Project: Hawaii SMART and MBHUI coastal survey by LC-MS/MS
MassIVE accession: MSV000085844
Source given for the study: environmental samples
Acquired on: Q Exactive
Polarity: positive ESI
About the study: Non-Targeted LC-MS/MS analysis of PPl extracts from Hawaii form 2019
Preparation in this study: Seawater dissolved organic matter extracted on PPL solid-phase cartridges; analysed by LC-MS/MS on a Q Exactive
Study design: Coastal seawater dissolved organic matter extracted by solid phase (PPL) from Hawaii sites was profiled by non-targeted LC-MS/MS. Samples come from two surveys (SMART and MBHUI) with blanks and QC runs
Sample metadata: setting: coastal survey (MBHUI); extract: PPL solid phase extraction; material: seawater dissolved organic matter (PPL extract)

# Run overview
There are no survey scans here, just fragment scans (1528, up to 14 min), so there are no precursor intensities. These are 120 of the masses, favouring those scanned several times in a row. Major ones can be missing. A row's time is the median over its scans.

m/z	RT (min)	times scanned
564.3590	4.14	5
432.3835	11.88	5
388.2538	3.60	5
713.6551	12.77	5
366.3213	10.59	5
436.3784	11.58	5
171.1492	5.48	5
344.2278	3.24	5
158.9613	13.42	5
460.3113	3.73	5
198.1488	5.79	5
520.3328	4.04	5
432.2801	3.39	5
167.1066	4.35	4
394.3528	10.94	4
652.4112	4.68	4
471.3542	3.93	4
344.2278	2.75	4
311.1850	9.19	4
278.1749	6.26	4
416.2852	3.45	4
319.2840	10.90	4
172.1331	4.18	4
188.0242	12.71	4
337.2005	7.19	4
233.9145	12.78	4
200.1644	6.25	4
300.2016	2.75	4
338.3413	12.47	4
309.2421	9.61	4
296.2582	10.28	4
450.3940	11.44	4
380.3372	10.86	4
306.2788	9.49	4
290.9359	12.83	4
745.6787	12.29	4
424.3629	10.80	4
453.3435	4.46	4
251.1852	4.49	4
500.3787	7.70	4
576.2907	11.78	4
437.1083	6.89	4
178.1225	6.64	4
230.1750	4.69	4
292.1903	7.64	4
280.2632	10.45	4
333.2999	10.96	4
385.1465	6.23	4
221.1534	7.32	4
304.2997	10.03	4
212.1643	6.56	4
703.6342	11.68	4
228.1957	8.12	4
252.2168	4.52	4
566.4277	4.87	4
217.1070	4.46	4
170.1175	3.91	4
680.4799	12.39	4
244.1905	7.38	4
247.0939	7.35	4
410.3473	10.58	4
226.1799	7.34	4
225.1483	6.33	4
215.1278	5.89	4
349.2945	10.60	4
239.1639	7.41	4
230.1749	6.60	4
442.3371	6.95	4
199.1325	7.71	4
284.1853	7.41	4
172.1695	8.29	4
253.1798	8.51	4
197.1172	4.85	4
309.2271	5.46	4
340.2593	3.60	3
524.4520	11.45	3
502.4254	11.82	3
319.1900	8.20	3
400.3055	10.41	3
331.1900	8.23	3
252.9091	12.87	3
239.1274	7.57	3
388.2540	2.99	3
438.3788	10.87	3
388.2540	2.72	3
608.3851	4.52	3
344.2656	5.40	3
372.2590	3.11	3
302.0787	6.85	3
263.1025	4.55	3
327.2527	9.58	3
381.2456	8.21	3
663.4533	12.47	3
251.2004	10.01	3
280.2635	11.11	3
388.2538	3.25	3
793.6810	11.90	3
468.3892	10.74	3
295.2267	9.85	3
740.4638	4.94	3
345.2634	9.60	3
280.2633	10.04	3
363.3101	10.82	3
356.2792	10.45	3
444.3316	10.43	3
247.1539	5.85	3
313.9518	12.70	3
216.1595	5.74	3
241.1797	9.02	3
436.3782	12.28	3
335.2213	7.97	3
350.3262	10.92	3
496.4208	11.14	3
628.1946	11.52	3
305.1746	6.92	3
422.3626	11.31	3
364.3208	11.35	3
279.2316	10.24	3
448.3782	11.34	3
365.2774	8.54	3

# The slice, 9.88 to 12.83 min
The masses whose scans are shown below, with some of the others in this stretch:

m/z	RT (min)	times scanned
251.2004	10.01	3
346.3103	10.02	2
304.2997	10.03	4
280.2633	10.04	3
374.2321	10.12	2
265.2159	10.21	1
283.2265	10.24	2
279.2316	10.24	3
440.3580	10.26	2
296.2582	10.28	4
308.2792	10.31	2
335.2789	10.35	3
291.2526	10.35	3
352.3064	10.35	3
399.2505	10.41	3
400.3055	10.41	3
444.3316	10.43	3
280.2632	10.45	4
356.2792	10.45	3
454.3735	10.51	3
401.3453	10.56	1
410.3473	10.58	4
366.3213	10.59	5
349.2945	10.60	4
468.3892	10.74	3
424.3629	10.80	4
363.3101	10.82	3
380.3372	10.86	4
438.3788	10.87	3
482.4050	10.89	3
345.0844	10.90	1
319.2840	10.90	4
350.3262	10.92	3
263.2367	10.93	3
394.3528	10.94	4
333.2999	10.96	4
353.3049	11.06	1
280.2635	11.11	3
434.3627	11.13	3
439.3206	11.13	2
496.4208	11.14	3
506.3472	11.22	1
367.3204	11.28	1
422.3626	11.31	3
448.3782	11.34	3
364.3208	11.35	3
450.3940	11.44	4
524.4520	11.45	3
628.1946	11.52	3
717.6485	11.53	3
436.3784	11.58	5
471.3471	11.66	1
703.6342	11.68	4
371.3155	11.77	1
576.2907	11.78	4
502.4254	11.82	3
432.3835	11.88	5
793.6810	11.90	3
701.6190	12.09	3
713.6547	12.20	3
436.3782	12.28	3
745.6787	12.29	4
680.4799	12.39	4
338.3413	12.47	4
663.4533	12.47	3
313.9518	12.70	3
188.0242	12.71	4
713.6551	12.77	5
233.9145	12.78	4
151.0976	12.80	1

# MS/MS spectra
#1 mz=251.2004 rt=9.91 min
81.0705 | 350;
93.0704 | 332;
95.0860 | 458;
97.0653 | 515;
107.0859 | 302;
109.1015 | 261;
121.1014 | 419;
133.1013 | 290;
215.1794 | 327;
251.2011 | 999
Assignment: Ion formula C16H27O2+; adduct and structure open.
Annotated peaks:
  81.0705 C6H9+ (loss of C10H18O2)
  93.0704 C7H9+ (loss of C9H18O2)
  95.0860 C7H11+ (loss of C9H16O2)
  97.0653 C6H9O+ (loss of C10H18O)
  107.0859 C8H11+ (loss of C8H16O2)
  109.1015 C8H13+ (loss of C8H14O2)
  133.1013 C10H13+ (loss of C6H14O2)
  215.1794 C16H23+ (loss of 2 H2O)
  251.2011 C16H27O2+ precursor

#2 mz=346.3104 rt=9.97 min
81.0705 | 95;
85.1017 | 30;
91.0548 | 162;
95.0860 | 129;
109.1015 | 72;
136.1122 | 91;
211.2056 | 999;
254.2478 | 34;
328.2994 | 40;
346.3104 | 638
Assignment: Ion C23H40NO+, likely [M]+ of C23H40NO; structure open.
Annotated peaks:
  81.0705 C6H9+
  91.0548 C7H7+
  95.0860 C7H11+
  109.1015 C8H13+
  136.1122 C9H14N+
  211.2056 C14H27O+ (loss of C9H13N)
  346.3104 C23H40NO+ precursor
Ranked candidates for C23H40NO [M]+:
  CCCCCCCCCCC(=O)CCC[N+](C)(C)Cc1ccccc1 (in silico), p=0.17
  not listed, p=0.83

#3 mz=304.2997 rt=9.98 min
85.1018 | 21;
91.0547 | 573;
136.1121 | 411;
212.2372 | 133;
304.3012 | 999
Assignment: Ion formula C21H38N+; adduct and structure open. Likely class: Benzene and substituted derivatives.
Annotated peaks:
  91.0547 C7H7+
  136.1121 C9H14N+ (loss of C12H24)
  212.2372 C14H30N+ (loss of C7H8)
  304.3012 C21H38N+ precursor

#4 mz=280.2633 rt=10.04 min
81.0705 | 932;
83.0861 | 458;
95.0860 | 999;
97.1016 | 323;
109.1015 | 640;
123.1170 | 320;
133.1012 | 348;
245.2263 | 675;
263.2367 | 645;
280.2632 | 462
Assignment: Ion formula C18H34NO+; adduct and structure open. Likely class: Fatty Acyls.
Annotated peaks:
  81.0705 C6H9+ (loss of C12H25NO)
  83.0861 C6H11+ (loss of C12H23NO)
  95.0860 C7H11+ (loss of C11H23NO)
  97.1016 C7H13+ (loss of C11H21NO)
  109.1015 C8H13+ (loss of C10H21NO)
  123.1170 C9H15+ (loss of C9H19NO)
  133.1012 C10H13+
  245.2263 C18H29+ (loss of H2O + NH3)
  263.2367 C18H31O+ (loss of NH3)
  280.2632 C18H34NO+ precursor

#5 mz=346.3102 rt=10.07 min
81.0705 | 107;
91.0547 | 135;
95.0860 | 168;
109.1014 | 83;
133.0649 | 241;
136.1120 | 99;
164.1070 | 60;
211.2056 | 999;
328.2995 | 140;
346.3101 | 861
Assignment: Ion C23H40NO+, likely [M+H]+ of C23H39NO; structure open.
Annotated peaks:
  81.0705 C6H9+
  91.0547 C7H7+
  95.0860 C7H11+
  109.1014 C8H13+
  133.0649 C9H9O+
  136.1120 C9H14N+
  164.1070 C10H14NO+ (loss of C13H26)
  211.2056 C14H27O+ (loss of C9H13N)
  328.2995 C23H38N+ (loss of H2O)
  346.3101 C23H40NO+ precursor

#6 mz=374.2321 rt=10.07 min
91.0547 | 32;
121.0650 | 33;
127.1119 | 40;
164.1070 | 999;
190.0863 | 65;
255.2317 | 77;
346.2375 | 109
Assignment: Tentative composition C22H32NO4+.
Annotated peaks:
  164.1070 C10H14NO+
  190.0863 C11H12NO2+ (loss of C11H20O2)
  346.2375 C21H32NO3+ (loss of CO)

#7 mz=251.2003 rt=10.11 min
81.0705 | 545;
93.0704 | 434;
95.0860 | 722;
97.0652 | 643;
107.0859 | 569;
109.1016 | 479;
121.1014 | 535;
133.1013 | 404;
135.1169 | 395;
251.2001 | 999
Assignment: Ion formula C16H27O2+; adduct and structure open.
Annotated peaks:
  81.0705 C6H9+ (loss of C10H18O2)
  93.0704 C7H9+ (loss of C9H18O2)
  95.0860 C7H11+ (loss of C9H16O2)
  97.0652 C6H9O+ (loss of C10H18O)
  107.0859 C8H11+ (loss of C8H16O2)
  109.1016 C8H13+ (loss of C8H14O2)
  133.1013 C10H13+ (loss of C6H14O2)
  135.1169 C10H15+ (loss of C6H12O2)
  251.2001 C16H27O2+ precursor

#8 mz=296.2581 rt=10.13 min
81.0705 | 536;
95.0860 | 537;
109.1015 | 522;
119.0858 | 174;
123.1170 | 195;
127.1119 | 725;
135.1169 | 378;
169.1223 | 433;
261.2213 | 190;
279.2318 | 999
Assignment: Ion formula C18H34NO2+; adduct and structure open. Likely class: Fatty Acyls.
Annotated peaks:
  81.0705 C6H9+
  95.0860 C7H11+
  109.1015 C8H13+ (loss of C10H21NO2)
  119.0858 C9H11+
  123.1170 C9H15+ (loss of C9H19NO2)
  127.1119 C8H15O+ (loss of C10H19NO)
  135.1169 C10H15+ (loss of C8H19NO2)
  169.1223 C10H17O2+ (loss of C8H17N)
  261.2213 C18H29O+ (loss of H2O + NH3)
  279.2318 C18H31O2+ (loss of NH3)

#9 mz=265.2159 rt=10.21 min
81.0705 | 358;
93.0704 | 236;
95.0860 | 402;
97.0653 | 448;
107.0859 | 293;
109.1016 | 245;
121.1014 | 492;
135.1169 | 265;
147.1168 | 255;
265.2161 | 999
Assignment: Ion formula C17H29O2+; adduct and structure open.
Annotated peaks:
  81.0705 C6H9+ (loss of C11H20O2)
  93.0704 C7H9+ (loss of C10H20O2)
  95.0860 C7H11+ (loss of C10H18O2)
  97.0653 C6H9O+ (loss of C11H20O)
  107.0859 C8H11+ (loss of C9H18O2)
  109.1016 C8H13+ (loss of C9H16O2)
  135.1169 C10H15+ (loss of C7H14O2)
  147.1168 C11H15+ (loss of C6H14O2)
  265.2161 C17H29O2+ precursor

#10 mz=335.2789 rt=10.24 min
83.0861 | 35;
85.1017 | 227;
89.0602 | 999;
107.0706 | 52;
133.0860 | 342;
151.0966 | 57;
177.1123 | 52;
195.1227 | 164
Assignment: Ion formula C18H39O5+; adduct and structure open. Likely class: Organooxygen compounds.
Annotated peaks:
  85.1017 C6H13+
  107.0706 C4H11O3+
  151.0966 C6H15O4+ (loss of C12H24O)
  195.1227 C8H19O5+ (loss of C10H20)

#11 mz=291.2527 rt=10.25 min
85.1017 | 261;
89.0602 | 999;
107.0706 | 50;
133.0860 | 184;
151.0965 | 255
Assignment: Ion formula C16H35O4+; adduct and structure open. Likely class: Organooxygen compounds.
Annotated peaks:
  85.1017 C6H13+
  107.0706 C4H11O3+ (loss of C12H24O)
  151.0965 C6H15O4+ (loss of C10H20)

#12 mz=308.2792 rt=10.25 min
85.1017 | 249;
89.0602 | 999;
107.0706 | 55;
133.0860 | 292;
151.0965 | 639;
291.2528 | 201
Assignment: Tentatively 2-[2-(2-decoxyethoxy)ethoxy]ethanol, CCCCCCCCCCOCCOCCOCCO or a related isomer (C16H34O4, [M+NH4]+). Likely class: Organooxygen compounds.
Annotated peaks:
  85.1017 C6H13+
  107.0706 C4H11O3+
  151.0965 C6H15O4+ (loss of C10H23N)
  291.2528 C16H35O4+ (loss of NH3)

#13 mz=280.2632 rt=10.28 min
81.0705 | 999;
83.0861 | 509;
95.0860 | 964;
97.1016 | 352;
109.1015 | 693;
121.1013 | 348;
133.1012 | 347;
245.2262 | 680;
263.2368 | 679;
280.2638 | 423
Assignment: Ion formula C18H34NO+; adduct and structure open. Likely class: Fatty Acyls.
Annotated peaks:
  81.0705 C6H9+ (loss of C12H25NO)
  83.0861 C6H11+ (loss of C12H23NO)
  95.0860 C7H11+ (loss of C11H23NO)
  97.1016 C7H13+ (loss of C11H21NO)
  109.1015 C8H13+ (loss of C10H21NO)
  133.1012 C10H13+
  245.2262 C18H29+ (loss of H2O + NH3)
  263.2368 C18H31O+ (loss of NH3)
  280.2638 C18H34NO+ precursor

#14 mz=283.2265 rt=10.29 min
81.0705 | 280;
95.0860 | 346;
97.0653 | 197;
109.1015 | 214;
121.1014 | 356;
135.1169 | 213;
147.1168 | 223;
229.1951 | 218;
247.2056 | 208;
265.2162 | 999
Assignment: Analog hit: FA 18:2;O | [M+H]+ | delta -14.0157 | -CH2. That gives C17H30O3 ([M+H]+). Likely change: one CH2 fewer (demethylated form or lower homolog). Treat the relationship as a lead only.
Annotated peaks:
  81.0705 C6H9+
  95.0860 C7H11+ (loss of C10H20O3)
  97.0653 C6H9O+ (loss of C11H22O2)
  109.1015 C8H13+ (loss of C9H18O3)
  135.1169 C10H15+ (loss of C7H16O3)
  147.1168 C11H15+
  229.1951 C17H25+ (loss of 3 H2O)
  247.2056 C17H27O+ (loss of 2 H2O)
  265.2162 C17H29O2+ (loss of H2O)

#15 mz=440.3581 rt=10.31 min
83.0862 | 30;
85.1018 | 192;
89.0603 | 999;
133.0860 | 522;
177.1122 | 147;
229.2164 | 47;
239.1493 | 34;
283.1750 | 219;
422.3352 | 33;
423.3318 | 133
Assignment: Ion C22H50NO7+, likely [M+NH4]+ of C22H46O7; structure open.
Annotated peaks:
  85.1018 C6H13+
  89.0603 C4H9O2+
  133.0860 C6H13O3+
  177.1122 C8H17O4+
  229.2164 C14H29O2+
  283.1750 C12H27O7+ (loss of C10H23N)
  423.3318 C22H47O7+ (loss of NH3)
Ranked candidates for C22H46O7 [M+NH4]+:
  CCCCCCCCCCOCCOCCOCCOCCOCCOCCO, p=0.45
  CC(C)CCCCCCCOCCOCCOCCOCCOCCOCCO, p=0.06
  not listed, p=0.49

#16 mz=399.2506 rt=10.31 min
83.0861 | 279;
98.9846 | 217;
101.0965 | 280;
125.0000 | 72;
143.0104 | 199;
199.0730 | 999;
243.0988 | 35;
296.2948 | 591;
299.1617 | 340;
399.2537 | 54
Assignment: Tri(butoxyethyl)phosphate, CCCCOCCOP(=O)(OCCOCCCC)OCCOCCCC; C18H39O7P, [M+H]+. No standard was run. Likely class: Organic phosphoric acids and derivatives.
Annotated peaks:
  83.0861 C6H11+
  98.9846 H4O4P+
  101.0965 C6H13O+
  125.0000 C2H6O4P+
  143.0104 C2H8O5P+
  199.0730 C6H16O5P+
  299.1617 C12H28O6P+ (loss of C6H12O)
  399.2537 C18H40O7P+ precursor
Ranked candidates for C18H39O7P [M+H]+:
  Tri(butoxyethyl)phosphate, CCCCOCCOP(=O)(OCCOCCCC)OCCOCCCC, p=0.91
  not listed, p=0.09

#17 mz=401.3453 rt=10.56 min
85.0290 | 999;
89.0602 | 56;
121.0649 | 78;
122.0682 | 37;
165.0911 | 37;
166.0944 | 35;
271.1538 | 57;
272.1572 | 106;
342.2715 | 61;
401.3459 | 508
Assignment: Fragments with one fitting formula: 121.0649 C8H9O+, 89.0602 C4H9O2+, 85.0290 C4H5O2+.

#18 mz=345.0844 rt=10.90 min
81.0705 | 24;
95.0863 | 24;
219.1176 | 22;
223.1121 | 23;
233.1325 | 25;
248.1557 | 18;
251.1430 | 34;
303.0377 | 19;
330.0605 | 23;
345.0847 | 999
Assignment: Neutral losses: C3H6 to 303.0377. Fragments with one fitting formula: 95.0863 C7H11+, 81.0705 C6H9+. Formula candidates: C19H22BrO+ 0.35.

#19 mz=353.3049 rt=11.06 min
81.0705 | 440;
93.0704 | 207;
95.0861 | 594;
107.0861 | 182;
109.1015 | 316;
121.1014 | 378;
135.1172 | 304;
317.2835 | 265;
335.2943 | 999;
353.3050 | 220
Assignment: Ion formula C22H41O3+; adduct and structure open.
Annotated peaks:
  81.0705 C6H9+
  93.0704 C7H9+
  95.0861 C7H11+
  107.0861 C8H11+
  109.1015 C8H13+
  135.1172 C10H15+
  317.2835 C22H37O+ (loss of 2 H2O)
  335.2943 C22H39O2+ (loss of H2O)
  353.3050 C22H41O3+ precursor

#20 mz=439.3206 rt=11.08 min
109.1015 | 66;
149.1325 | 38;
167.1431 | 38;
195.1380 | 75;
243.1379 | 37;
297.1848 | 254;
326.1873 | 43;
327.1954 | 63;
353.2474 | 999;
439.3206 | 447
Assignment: Ion formula C29H43O3+; adduct and structure open.
Annotated peaks:
  109.1015 C8H13+
  195.1380 C12H19O2+
  297.1848 C20H25O2+ (loss of C9H18O)
  327.1954 C21H27O3+ (loss of C8H16)
  353.2474 C24H33O2+ (loss of C5H10O)
  439.3206 C29H43O3+ precursor

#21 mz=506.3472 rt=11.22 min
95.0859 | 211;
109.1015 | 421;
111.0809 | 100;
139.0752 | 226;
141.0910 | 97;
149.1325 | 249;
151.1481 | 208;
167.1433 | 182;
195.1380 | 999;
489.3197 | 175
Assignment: Ion C29H48NO6+, likely [M+NH4]+ of C29H44O6; structure open.
Annotated peaks:
  95.0859 C7H11+
  109.1015 C8H13+
  111.0809 C7H11O+
  139.0752 C8H11O2+
  141.0910 C8H13O2+
  149.1325 C11H17+
  151.1481 C11H19+
  167.1433 C11H19O+
  195.1380 C12H19O2+

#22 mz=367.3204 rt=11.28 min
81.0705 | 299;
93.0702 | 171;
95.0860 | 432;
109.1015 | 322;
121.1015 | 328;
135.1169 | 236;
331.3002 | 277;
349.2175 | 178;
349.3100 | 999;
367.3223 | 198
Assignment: Level 3: related to FA 20:2, with +C3H6O (+58.0419 Da). So [M+H]+ of C23H42O3. The link is tentative.
Annotated peaks:
  81.0705 C6H9+
  93.0702 C7H9+
  95.0860 C7H11+
  109.1015 C8H13+
  135.1169 C10H15+
  331.3002 C23H39O+ (loss of 2 H2O)
  349.3100 C23H41O2+ (loss of H2O)
  367.3223 C23H43O3+ precursor

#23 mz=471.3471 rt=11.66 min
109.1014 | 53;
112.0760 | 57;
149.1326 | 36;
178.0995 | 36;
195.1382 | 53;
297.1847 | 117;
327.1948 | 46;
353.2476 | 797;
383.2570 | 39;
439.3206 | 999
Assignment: Ion C30H47O4+, likely [M+H]+ of C30H46O4; structure open.
Annotated peaks:
  109.1014 C8H13+
  195.1382 C12H19O2+
  297.1847 C20H25O2+ (loss of C10H22O2)
  353.2476 C24H33O2+ (loss of C6H14O2)
  439.3206 C29H43O3+ (loss of CH4O)

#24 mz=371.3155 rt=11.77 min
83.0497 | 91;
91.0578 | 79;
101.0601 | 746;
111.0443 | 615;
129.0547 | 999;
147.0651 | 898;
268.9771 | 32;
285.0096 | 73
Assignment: C22H42O4, [M+H]+: Di(2-ethylhexyl) adipate or an isomer (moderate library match). CCCCC(CC)COC(=O)CCCCC(=O)OCC(CC)CCCC. Class: Lipids and lipid-like molecules / Fatty Acyls.
Annotated peaks:
  83.0497 C5H7O+
  101.0601 C5H9O2+
  111.0443 C6H7O2+
  129.0547 C6H9O3+
  147.0651 C6H11O4+

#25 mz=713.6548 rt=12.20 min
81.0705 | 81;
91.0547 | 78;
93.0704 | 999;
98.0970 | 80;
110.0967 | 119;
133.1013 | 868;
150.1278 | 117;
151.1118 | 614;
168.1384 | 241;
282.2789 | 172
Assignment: Formula only (level 4): C46H84N2O3, [M+H]+.
Annotated peaks:
  81.0705 C6H9+
  91.0547 C7H7+
  93.0704 C7H9+
  98.0970 C6H12N+
  110.0967 C7H12N+
  133.1013 C10H13+
  150.1278 C10H16N+
  151.1118 C10H15O+
  168.1384 C10H18NO+
  282.2789 C18H36NO+

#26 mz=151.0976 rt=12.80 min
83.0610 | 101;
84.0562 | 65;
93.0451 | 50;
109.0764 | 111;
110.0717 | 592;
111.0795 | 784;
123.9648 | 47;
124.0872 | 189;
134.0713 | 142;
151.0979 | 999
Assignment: Ion formula C7H11N4+; adduct and structure open.
Annotated peaks:
  83.0610 C4H7N2+ (loss of C3H4N2)
  84.0562 C3H6N3+ (loss of C4H5N)
  93.0451 C5H5N2+ (loss of C2H6N2)
  109.0764 C6H9N2+ (loss of CH2N2)
  110.0717 C5H8N3+ (loss of C2H3N)
  124.0872 C6H10N3+ (loss of HCN)
  134.0713 C7H8N3+ (loss of NH3)
  151.0979 C7H11N4+ precursor

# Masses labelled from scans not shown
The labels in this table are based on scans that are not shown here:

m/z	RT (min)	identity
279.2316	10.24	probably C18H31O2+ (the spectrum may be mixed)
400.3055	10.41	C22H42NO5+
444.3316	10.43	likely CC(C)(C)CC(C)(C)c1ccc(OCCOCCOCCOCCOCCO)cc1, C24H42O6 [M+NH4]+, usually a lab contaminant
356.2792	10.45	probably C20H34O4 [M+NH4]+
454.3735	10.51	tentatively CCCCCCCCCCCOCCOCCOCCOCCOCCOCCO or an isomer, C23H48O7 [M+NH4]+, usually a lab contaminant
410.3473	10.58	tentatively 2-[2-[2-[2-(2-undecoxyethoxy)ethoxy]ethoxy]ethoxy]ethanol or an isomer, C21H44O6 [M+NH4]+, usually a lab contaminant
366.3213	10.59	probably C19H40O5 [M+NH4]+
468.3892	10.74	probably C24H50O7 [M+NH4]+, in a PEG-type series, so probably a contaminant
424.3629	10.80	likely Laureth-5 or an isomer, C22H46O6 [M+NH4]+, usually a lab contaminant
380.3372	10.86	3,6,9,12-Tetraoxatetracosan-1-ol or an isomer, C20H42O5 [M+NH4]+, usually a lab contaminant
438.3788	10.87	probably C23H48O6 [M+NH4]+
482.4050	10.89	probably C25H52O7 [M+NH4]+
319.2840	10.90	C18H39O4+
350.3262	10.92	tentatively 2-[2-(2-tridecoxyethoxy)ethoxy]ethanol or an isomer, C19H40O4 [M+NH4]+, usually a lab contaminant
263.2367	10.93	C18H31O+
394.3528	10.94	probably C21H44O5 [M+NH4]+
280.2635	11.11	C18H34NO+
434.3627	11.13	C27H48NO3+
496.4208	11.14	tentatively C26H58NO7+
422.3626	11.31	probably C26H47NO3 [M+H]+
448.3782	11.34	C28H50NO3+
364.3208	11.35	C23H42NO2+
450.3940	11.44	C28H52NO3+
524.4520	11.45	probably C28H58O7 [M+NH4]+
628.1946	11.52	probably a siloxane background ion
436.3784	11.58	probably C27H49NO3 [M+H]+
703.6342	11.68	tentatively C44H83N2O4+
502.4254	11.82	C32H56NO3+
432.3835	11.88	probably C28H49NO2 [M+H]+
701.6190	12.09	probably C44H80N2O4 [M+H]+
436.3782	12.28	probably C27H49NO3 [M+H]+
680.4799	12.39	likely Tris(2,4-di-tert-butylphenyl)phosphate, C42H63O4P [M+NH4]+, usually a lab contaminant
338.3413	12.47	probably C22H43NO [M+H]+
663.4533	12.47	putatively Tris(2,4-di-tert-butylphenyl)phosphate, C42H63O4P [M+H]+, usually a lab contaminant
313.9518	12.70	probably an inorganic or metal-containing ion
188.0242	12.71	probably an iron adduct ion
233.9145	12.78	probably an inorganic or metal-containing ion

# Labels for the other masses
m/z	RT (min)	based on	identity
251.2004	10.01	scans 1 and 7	C16H27O2+
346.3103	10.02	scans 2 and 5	probably C23H40NO [M]+
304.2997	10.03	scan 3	C21H38N+
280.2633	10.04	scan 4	C18H34NO+
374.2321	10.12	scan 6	tentatively C22H32NO4+
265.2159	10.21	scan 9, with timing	probably [M+H-H2O]+ of the molecule that gives 283.2265 (C17H30O3)
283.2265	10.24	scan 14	probably C17H30O3 [M+H]+
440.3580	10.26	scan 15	probably C22H46O7 [M+NH4]+, in a PEG-type series, so probably a contaminant
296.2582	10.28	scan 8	C18H34NO2+
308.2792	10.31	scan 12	tentatively 2-[2-(2-decoxyethoxy)ethoxy]ethanol or an isomer, C16H34O4 [M+NH4]+, usually a lab contaminant
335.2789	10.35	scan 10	C18H39O5+
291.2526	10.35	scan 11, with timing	probably [M+H]+ of the molecule that gives 308.2792 (tentatively 2-[2-(2-decoxyethoxy)ethoxy]ethanol or an isomer), usually a lab contaminant
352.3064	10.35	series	likely an ethoxylated polymer, in a series with steps of C2H4O
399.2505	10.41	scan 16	Tri(butoxyethyl)phosphate, C18H39O7P [M+H]+, usually a lab contaminant
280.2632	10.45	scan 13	C18H34NO+
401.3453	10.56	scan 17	unknown
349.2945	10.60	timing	probably [M+H]+ of the molecule that gives 366.3213 (C19H40O5)
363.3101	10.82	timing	probably [M+H]+ of the molecule that gives 380.3372 (3,6,9,12-Tetraoxatetracosan-1-ol or an isomer), usually a lab contaminant
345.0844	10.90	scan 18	unknown
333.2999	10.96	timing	probably [M+H]+ of the molecule that gives 350.3262 (tentatively 2-[2-(2-tridecoxyethoxy)ethoxy]ethanol or an isomer), usually a lab contaminant
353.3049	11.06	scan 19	C22H41O3+
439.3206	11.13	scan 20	C29H43O3+
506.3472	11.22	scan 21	probably C29H44O6 [M+NH4]+
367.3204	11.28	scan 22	probably C23H42O3 [M+H]+
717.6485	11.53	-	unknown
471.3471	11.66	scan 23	probably C30H46O4 [M+H]+
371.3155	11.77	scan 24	tentatively Di(2-ethylhexyl) adipate or an isomer, C22H42O4 [M+H]+, usually a lab contaminant
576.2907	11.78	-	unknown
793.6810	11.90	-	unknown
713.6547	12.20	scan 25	probably C46H84N2O3 [M+H]+
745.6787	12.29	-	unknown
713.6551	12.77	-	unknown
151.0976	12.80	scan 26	C7H11N4+

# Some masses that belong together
- At 10.24 min, 2 masses probably come from one molecule, C17H30O3: 283.2265 [M+H]+ and 265.2159 [M+H-H2O]+.
- At 10.31 min, 2 masses probably come from one molecule, tentatively 2-[2-(2-decoxyethoxy)ethoxy]ethanol or an isomer (C16H34O4), usually a lab contaminant: 308.2792 [M+NH4]+ and 291.2526 [M+H]+.
- At 10.59 min, 2 masses probably come from one molecule, C19H40O5: 366.3213 [M+NH4]+ and 349.2945 [M+H]+.
- At 10.86 min, 2 masses probably come from one molecule, 3,6,9,12-Tetraoxatetracosan-1-ol or an isomer (C20H42O5), usually a lab contaminant: 380.3372 [M+NH4]+ and 363.3101 [M+H]+.
- At 10.92 min, 2 masses probably come from one molecule, tentatively 2-[2-(2-tridecoxyethoxy)ethoxy]ethanol or an isomer (C19H40O4), usually a lab contaminant: 350.3262 [M+NH4]+ and 333.2999 [M+H]+.